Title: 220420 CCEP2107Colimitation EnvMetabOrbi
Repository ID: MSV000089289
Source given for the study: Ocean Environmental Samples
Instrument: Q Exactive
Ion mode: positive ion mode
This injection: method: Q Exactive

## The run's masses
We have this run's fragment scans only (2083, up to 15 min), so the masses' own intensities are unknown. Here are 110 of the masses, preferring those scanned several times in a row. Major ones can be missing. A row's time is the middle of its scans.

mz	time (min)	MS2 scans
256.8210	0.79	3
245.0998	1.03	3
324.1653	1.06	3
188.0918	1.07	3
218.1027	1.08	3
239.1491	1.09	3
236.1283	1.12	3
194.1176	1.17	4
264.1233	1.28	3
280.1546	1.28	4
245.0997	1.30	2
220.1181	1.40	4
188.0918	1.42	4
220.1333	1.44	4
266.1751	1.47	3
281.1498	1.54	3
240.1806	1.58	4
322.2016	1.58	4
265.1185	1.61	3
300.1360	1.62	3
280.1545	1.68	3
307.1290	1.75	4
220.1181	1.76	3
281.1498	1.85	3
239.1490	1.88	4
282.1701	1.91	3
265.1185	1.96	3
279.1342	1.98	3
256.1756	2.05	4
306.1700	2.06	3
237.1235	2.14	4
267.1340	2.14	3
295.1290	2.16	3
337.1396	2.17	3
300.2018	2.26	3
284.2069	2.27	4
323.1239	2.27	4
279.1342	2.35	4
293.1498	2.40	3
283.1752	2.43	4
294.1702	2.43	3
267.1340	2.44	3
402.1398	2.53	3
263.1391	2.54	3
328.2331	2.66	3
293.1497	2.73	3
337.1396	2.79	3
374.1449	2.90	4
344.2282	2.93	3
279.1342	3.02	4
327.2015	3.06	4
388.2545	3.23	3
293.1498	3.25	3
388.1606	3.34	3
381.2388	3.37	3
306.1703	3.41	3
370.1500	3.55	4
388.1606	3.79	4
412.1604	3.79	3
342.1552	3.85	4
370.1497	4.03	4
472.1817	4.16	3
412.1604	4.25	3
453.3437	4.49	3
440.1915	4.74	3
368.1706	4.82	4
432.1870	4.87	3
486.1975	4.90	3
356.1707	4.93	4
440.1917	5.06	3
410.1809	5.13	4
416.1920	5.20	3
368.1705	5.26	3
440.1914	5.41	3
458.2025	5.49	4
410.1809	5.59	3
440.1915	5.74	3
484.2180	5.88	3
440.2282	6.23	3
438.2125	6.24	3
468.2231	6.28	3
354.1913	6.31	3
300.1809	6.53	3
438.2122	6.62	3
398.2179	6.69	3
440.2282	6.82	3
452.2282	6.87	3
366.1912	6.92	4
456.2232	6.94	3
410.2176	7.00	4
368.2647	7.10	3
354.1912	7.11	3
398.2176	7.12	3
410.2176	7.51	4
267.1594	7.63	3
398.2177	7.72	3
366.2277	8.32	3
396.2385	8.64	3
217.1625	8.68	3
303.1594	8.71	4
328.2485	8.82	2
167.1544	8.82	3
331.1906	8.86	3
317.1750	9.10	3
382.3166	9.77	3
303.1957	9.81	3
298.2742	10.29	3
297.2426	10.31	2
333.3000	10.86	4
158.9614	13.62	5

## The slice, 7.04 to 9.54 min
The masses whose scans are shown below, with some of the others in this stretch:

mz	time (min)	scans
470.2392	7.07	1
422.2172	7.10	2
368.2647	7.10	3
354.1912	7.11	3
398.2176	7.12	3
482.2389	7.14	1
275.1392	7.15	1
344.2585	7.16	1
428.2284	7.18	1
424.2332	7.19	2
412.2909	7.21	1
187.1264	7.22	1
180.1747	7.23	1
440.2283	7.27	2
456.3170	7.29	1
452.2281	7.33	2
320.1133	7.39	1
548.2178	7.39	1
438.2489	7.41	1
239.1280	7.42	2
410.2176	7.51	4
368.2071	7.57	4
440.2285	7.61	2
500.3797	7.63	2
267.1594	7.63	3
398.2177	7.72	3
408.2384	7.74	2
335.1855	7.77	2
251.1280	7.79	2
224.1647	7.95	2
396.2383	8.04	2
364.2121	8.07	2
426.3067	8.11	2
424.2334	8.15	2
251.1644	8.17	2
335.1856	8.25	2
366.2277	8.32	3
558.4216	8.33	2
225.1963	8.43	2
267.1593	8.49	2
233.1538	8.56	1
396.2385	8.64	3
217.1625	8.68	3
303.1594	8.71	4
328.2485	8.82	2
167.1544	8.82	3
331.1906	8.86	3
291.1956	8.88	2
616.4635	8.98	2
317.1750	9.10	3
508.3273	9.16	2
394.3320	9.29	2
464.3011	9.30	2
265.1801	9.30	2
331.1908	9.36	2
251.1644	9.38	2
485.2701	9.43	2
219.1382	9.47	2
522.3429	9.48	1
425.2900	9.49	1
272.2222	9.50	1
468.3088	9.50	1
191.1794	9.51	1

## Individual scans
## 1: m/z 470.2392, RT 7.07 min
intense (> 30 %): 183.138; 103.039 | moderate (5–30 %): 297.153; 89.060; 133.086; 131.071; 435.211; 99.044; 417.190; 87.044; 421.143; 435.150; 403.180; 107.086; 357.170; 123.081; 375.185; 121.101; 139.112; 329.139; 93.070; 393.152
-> Likely formula C23H32O9 ([M+NH4]+, ion C23H36NO9+). A better scan would help confirm this.
Peaks:
  87.044 C4H7O2+
  89.060 C4H9O2+
  93.070 C7H9+
  99.044 C5H7O2+
  103.039 C4H7O3+
  107.086 C8H11+
  121.101 C9H13+
  123.081 C8H11O+
  131.071 C6H11O3+
  133.086 C6H13O3+
  139.112 C9H15O+
  183.138 C11H19O2+
  357.170 C21H25O5+

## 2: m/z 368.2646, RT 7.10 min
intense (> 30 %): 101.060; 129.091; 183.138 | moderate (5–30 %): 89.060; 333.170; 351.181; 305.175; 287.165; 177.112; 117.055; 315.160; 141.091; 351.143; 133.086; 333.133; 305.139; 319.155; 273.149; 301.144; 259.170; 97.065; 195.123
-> Tentative composition C17H38NO7+.
Peaks:
  89.060 C4H9O2+
  97.065 C6H9O+
  101.060 C5H9O2+
  117.055 C5H9O3+
  129.091 C7H13O2+
  133.086 C6H13O3+
  141.091 C8H13O2+
  177.112 C8H17O4+ (C9H21NO3 lost)
  183.138 C11H19O2+
  195.123 C8H19O5+ (C9H19NO2 lost)

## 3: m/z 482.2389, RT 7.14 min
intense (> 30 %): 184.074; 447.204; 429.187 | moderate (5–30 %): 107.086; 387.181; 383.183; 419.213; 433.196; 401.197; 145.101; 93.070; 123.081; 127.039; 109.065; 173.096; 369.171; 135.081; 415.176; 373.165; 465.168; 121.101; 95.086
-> Low-mass fragments fit 173.096 C12H13O+, 145.101 C11H13+, 135.081 C9H11O+, 127.039 C6H7O3+, 123.081 C8H11O+, 121.101 C9H13+, 109.065 C7H9O+, 107.086 C8H11+, 95.086 C7H11+, 93.070 C7H9+. No confident formula. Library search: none.

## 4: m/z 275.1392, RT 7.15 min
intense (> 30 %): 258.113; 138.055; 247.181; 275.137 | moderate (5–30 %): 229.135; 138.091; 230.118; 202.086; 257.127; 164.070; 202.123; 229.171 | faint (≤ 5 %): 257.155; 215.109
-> Likely formula C15H18N2O3 ([M+H]+, ion C15H19N2O3+).
Peaks:
  138.055 C7H8NO2+ (C8H11NO lost)
  138.091 C8H12NO+ (C7H7NO2 lost)
  164.070 C9H10NO2+ (C6H9NO lost)
  202.086 C12H12NO2+ (C3H7NO lost)
  202.123 C13H16NO+ (C2H3NO2 lost)
  230.118 C14H16NO2+ (CH3NO lost)
  258.113 C15H16NO3+ (NH3 lost)
  275.137 precursor

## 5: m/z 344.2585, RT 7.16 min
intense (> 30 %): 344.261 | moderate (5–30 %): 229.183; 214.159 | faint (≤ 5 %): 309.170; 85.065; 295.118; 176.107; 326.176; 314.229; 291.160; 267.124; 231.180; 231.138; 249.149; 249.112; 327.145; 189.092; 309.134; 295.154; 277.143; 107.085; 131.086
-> Low-mass fragments fit 131.086 C10H11+, 107.085 C8H11+, 85.065 C5H9O+. No confident formula. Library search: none.

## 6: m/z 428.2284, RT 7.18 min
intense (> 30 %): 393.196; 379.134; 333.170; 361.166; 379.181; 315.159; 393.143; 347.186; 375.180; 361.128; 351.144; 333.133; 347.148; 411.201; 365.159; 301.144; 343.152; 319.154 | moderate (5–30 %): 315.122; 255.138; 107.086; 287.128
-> Likely formula C21H30O8 ([M+NH4]+, ion C21H34NO8+).
Peaks:
  107.086 C8H11+
  301.144 C18H21O4+
  315.122 C18H19O5+
  315.159 C19H23O4+
  319.154 C18H23O5+
  333.133 C18H21O6+
  333.170 C19H25O5+
  347.148 C19H23O6+
  347.186 C20H27O5+
  351.144 C18H23O7+
  361.166 C20H25O6+
  375.180 C21H27O6+ (2 H2O + NH3 lost)
  411.201 C21H31O8+ (NH3 lost)

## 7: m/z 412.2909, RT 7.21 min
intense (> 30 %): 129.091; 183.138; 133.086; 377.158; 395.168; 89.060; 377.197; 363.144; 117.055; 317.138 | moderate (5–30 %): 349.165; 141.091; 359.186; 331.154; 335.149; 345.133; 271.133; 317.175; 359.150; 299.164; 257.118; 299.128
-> Ion formula C19H42NO8+; adduct and structure open. A better scan would help confirm this. Some main peaks are unassigned, so the spectrum may be mixed.

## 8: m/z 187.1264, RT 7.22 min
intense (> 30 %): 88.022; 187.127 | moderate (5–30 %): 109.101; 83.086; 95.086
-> Likely formula C9H18N2S ([M+H]+, ion C9H19N2S+).
Ranked candidates for C9H18N2S [M+H]+:
  3-cyclohexyl-1,1-dimethylthiourea, CN(C)C(=S)NC1CCCCC1 (0.38)
  not listed (0.62)
Peaks:
  83.086 C6H11+ (C3H8N2S lost)
  88.022 C3H6NS+ (C6H13N lost)
  95.086 C7H11+ (C2H8N2S lost)
  109.101 C8H13+ (CH6N2S lost)
  187.127 precursor

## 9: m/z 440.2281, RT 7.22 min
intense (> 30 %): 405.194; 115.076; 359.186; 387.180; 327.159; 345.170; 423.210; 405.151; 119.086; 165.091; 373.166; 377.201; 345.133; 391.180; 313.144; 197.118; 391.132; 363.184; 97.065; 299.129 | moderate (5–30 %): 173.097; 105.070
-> Likely formula C22H30O8 ([M+NH4]+, ion C22H34NO8+).
Peaks:
  97.065 C6H9O+
  105.070 C8H9+
  115.076 C6H11O2+
  119.086 C9H11+
  165.091 C10H13O2+
  173.097 C12H13O+
  197.118 C11H17O3+
  313.144 C19H21O4+
  327.159 C20H23O4+
  345.133 C19H21O6+
  345.170 C20H25O5+
  359.186 C21H27O5+
  373.166 C21H25O6+
  387.180 C22H27O6+ (2 H2O + NH3 lost)

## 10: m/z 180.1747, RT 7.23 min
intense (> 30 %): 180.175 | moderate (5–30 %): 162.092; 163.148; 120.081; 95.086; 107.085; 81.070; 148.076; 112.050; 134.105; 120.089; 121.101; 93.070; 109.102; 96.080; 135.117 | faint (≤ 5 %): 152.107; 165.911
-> Ion formula C12H22N+; adduct and structure open.
Peaks:
  81.070 C6H9+ (C6H13N lost)
  93.070 C7H9+ (C5H13N lost)
  95.086 C7H11+ (C5H11N lost)
  96.080 C6H10N+ (C6H12 lost)
  107.085 C8H11+ (C4H11N lost)
  109.102 C8H13+ (C4H9N lost)
  121.101 C9H13+ (C3H9N lost)
  135.117 C10H15+ (C2H7N lost)
  163.148 C12H19+ (NH3 lost)
  180.175 precursor

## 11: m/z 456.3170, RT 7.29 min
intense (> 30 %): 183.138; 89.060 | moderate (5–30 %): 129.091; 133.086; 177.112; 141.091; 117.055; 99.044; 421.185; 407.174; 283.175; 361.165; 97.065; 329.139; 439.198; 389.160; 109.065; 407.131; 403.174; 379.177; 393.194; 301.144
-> Tentative composition C21H46NO9+.
Peaks:
  89.060 C4H9O2+
  97.065 C6H9O+
  99.044 C5H7O2+
  109.065 C7H9O+
  117.055 C5H9O3+
  129.091 C7H13O2+
  133.086 C6H13O3+
  141.091 C8H13O2+
  177.112 C8H17O4+
  183.138 C11H19O2+
  283.175 C12H27O7+ (C9H19NO2 lost)

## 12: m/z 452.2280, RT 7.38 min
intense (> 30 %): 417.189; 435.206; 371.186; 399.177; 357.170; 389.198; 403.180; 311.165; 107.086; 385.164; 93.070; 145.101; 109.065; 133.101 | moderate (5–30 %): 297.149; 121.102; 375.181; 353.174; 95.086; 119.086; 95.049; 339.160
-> Likely formula C23H30O8 ([M+NH4]+, ion C23H34NO8+).
Peaks:
  93.070 C7H9+
  95.049 C6H7O+
  95.086 C7H11+
  107.086 C8H11+
  109.065 C7H9O+
  119.086 C9H11+
  121.102 C9H13+
  133.101 C10H13+
  145.101 C11H13+
  311.165 C20H23O3+
  339.160 C21H23O4+
  353.174 C22H25O4+
  357.170 C21H25O5+
  371.186 C22H27O5+
  375.181 C21H27O6+ (C2H7NO2 lost)
  385.164 C22H25O6+

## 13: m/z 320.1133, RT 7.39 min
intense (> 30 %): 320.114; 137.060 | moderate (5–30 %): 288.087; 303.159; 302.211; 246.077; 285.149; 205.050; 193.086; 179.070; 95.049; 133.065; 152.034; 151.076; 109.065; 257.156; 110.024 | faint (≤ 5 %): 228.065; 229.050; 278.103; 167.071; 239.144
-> Likely formula C16H17NO6 ([M+H]+, ion C16H18NO6+).
Peaks:
  95.049 C6H7O+
  109.065 C7H9O+
  110.024 C5H4NO2+
  133.065 C9H9O+ (C7H9NO5 lost)
  137.060 C8H9O2+ (C8H9NO4 lost)
  151.076 C9H11O2+ (C7H7NO4 lost)
  152.034 C7H6NO3+ (C9H12O3 lost)
  167.071 C9H11O3+ (C7H7NO3 lost)
  179.070 C10H11O3+ (C6H7NO3 lost)
  193.086 C11H13O3+ (C5H5NO3 lost)
  205.050 C11H9O4+ (C5H9NO2 lost)
  228.065 C13H10NO3+ (C3H8O3 lost)
  229.050 C13H9O4+ (C3H9NO2 lost)
  246.077 C13H12NO4+ (C3H6O2 lost)
  278.103 C14H16NO5+ (C2H2O lost)
  288.087 C15H14NO5+ (CH4O lost)
  320.114 precursor

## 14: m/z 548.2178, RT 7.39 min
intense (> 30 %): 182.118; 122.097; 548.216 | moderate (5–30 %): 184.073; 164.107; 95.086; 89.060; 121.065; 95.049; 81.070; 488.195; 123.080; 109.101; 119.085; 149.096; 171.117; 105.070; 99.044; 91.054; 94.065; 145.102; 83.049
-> Low-mass fragments fit 171.117 C13H15+, 164.107 C10H14NO+, 149.096 C10H13O+, 145.102 C11H13+, 123.080 C8H11O+, 122.097 C8H12N+, 121.065 C8H9O+, 119.085 C9H11+, 109.101 C8H13+, 105.070 C8H9+, 99.044 C5H7O2+, 95.086 C7H11+, 95.049 C6H7O+, 94.065 C6H8N+, 91.054 C7H7+, 89.060 C4H9O2+, 83.049 C5H7O+, 81.070 C6H9+. Ranked ion formulas (unconfirmed): C20H38NO16+, score 0.49. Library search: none.

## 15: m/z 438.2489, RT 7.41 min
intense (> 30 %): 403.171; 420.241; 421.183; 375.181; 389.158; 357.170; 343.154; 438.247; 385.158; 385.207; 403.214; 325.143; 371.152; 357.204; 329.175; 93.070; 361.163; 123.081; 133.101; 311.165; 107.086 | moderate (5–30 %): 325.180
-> Ion formula C23H36NO7+; adduct and structure open.
Peaks:
  93.070 C7H9+
  107.086 C8H11+
  123.081 C8H11O+
  133.101 C10H13+
  311.165 C20H23O3+
  325.180 C21H25O3+
  329.175 C20H25O4+
  343.154 C20H23O5+
  357.170 C21H25O5+
  375.181 C21H27O6+
  438.247 precursor

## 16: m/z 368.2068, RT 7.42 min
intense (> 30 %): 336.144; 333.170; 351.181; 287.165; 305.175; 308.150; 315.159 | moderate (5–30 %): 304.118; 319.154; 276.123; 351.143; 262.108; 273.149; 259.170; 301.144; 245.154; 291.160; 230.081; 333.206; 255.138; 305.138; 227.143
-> Ion formula C19H30NO6+; adduct and structure open.
Peaks:
  227.143 C16H19O+
  245.154 C16H21O2+ (C3H9NO4 lost)
  255.138 C17H19O2+
  259.170 C17H23O2+ (C2H7NO4 lost)
  273.149 C17H21O3+
  287.165 C18H23O3+
  291.160 C17H23O4+ (C2H7NO2 lost)
  301.144 C18H21O4+
  305.138 C17H21O5+
  305.175 C18H25O4+ (CH5NO2 lost)
  308.150 C16H22NO5+ (C3H8O lost)
  315.159 C19H23O4+ (2 H2O + NH3 lost)
  319.154 C18H23O5+
  333.170 C19H25O5+ (H2O + NH3 lost)
  351.181 C19H27O6+ (NH3 lost)

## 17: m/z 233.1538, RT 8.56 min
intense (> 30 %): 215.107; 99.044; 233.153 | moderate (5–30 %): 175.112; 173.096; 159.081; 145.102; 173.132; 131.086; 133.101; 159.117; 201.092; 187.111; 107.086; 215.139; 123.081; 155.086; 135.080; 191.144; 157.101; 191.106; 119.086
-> Ion formula C15H21O2+; adduct and structure open.
Peaks:
  99.044 C5H7O2+ (C10H14 lost)
  107.086 C8H11+ (C7H10O2 lost)
  119.086 C9H11+ (C6H10O2 lost)
  123.081 C8H11O+ (C7H10O lost)
  131.086 C10H11+ (C5H10O2 lost)
  133.101 C10H13+ (C5H8O2 lost)
  135.080 C9H11O+ (C6H10O lost)
  145.102 C11H13+ (C4H8O2 lost)
  155.086 C12H11+
  157.101 C12H13+ (C3H8O2 lost)
  159.081 C11H11O+ (C4H10O lost)
  159.117 C12H15+ (C3H6O2 lost)
  173.096 C12H13O+ (C3H8O lost)
  173.132 C13H17+ (C2H4O2 lost)
  175.112 C12H15O+ (C3H6O lost)
  187.111 C13H15O+ (C2H6O lost)
  191.106 C12H15O2+ (C3H6 lost)
  191.144 C13H19O+ (C2H2O lost)
  233.153 precursor

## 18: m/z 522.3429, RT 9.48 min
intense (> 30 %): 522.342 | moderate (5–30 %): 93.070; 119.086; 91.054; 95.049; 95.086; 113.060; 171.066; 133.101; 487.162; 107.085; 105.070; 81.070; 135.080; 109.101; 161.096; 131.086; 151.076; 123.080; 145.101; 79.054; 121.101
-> Tentative composition C29H48NO7+.
Peaks:
  79.054 C6H7+
  81.070 C6H9+
  91.054 C7H7+
  93.070 C7H9+
  95.049 C6H7O+
  95.086 C7H11+
  105.070 C8H9+
  107.085 C8H11+
  109.101 C8H13+
  113.060 C6H9O2+
  119.086 C9H11+
  121.101 C9H13+
  123.080 C8H11O+
  131.086 C10H11+
  133.101 C10H13+
  135.080 C9H11O+
  145.101 C11H13+
  151.076 C9H11O2+
  161.096 C11H13O+
  171.066 C8H11O4+
  522.342 precursor

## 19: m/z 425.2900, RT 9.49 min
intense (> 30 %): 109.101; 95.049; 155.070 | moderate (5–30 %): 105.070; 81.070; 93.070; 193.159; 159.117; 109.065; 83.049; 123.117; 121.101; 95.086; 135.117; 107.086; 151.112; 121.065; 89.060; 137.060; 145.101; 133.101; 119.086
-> Ion formula C24H41O6+; adduct and structure open.
Peaks:
  81.070 C6H9+
  83.049 C5H7O+
  93.070 C7H9+
  95.049 C6H7O+
  95.086 C7H11+
  105.070 C8H9+
  107.086 C8H11+
  109.065 C7H9O+
  109.101 C8H13+
  119.086 C9H11+
  121.065 C8H9O+
  121.101 C9H13+
  123.117 C9H15+
  133.101 C10H13+
  135.117 C10H15+
  137.060 C8H9O2+
  145.101 C11H13+
  151.112 C10H15O+
  155.070 C8H11O3+
  159.117 C12H15+
  193.159 C13H21O+

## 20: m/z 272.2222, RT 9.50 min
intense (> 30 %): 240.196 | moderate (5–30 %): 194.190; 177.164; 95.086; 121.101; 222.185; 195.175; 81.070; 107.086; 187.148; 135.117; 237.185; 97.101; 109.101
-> Ion formula C15H30NO3+; adduct and structure open.
Peaks:
  81.070 C6H9+ (C9H21NO3 lost)
  95.086 C7H11+ (C8H19NO3 lost)
  97.101 C7H13+ (C8H17NO3 lost)
  107.086 C8H11+
  109.101 C8H13+ (C7H17NO3 lost)
  121.101 C9H13+
  135.117 C10H15+
  177.164 C13H21+
  187.148 C14H19+
  194.190 C13H24N+ (C2H6O3 lost)
  195.175 C13H23O+ (C2H7NO2 lost)
  222.185 C14H24NO+
  237.185 C15H25O2+ (H2O + NH3 lost)
  240.196 C14H26NO2+ (CH4O lost)

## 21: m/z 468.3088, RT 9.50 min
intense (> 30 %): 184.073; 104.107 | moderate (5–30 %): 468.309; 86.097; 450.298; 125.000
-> [M+H]+ of LPC 14:0, C22H46NO7P (rule-based lipid annotation). Branching and the place of the chain on the backbone are not determined.
Peaks:
  86.097 C5H12N+
  104.107 C5H14NO+
  125.000 C2H6O4P+
  184.073 C5H15NO4P+
  450.298 C22H45NO6P+ (H2O lost)
  468.309 precursor

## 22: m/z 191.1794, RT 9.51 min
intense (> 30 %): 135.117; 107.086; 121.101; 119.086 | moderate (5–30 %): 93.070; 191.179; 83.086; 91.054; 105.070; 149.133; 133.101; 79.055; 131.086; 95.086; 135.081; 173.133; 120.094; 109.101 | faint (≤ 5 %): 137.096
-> Ion formula C14H23+; adduct and structure open.
Peaks:
  79.055 C6H7+ (C8H16 lost)
  83.086 C6H11+ (C8H12 lost)
  91.054 C7H7+ (C7H16 lost)
  93.070 C7H9+ (C7H14 lost)
  95.086 C7H11+ (C7H12 lost)
  105.070 C8H9+ (C6H14 lost)
  107.086 C8H11+ (C6H12 lost)
  109.101 C8H13+ (C6H10 lost)
  119.086 C9H11+ (C5H12 lost)
  121.101 C9H13+ (C5H10 lost)
  133.101 C10H13+ (C4H10 lost)
  135.117 C10H15+ (C4H8 lost)
  149.133 C11H17+ (C3H6 lost)
  191.179 precursor

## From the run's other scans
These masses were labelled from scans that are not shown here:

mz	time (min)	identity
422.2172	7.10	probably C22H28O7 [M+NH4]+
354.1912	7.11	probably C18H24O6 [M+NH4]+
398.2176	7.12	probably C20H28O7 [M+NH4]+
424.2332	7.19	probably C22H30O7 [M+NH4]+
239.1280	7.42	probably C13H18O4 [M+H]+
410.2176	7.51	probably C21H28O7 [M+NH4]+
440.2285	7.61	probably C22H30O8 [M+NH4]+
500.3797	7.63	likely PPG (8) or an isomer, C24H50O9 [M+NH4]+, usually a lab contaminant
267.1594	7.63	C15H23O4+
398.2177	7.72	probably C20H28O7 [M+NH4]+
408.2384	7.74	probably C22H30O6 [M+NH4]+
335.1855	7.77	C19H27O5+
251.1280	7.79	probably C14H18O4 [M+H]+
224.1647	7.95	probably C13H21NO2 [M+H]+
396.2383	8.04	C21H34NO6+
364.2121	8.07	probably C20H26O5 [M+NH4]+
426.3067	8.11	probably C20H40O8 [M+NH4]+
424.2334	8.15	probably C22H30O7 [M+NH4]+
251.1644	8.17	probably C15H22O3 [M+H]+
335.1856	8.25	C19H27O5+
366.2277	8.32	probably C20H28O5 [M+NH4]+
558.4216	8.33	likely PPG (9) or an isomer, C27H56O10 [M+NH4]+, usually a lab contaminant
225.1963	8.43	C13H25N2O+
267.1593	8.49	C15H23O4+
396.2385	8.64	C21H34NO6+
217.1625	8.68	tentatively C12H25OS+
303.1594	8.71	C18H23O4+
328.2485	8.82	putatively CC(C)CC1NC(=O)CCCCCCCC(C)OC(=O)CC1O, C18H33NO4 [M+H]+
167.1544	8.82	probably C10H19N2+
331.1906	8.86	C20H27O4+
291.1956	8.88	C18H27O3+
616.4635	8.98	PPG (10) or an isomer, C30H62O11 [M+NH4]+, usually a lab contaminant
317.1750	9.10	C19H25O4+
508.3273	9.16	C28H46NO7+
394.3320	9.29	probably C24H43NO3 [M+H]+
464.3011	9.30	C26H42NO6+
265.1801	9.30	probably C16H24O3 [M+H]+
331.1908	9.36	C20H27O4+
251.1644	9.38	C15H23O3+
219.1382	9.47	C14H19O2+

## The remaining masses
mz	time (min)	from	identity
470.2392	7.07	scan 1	probably C23H32O9 [M+NH4]+
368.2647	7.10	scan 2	tentatively C17H38NO7+
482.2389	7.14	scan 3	unlabelled
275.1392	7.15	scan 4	probably C15H18N2O3 [M+H]+
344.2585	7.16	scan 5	unlabelled
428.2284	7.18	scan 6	probably C21H30O8 [M+NH4]+
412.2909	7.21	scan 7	probably C19H42NO8+ (the spectrum may be mixed)
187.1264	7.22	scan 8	probably C9H18N2S [M+H]+
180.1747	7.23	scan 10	C12H22N+
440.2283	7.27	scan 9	probably C22H30O8 [M+NH4]+
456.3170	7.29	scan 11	tentatively C21H46NO9+
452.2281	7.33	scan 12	probably C23H30O8 [M+NH4]+
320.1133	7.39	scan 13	probably C16H17NO6 [M+H]+
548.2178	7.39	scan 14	unlabelled
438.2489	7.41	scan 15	C23H36NO7+
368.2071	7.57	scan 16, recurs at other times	C19H30NO6+ (perhaps background, or a peak's tail)
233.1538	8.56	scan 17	C15H21O2+
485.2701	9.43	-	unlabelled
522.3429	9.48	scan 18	tentatively C29H48NO7+
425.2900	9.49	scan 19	C24H41O6+
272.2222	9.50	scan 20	C15H30NO3+
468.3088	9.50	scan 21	LPC 14:0, C22H46NO7P [M+H]+
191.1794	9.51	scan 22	C14H23+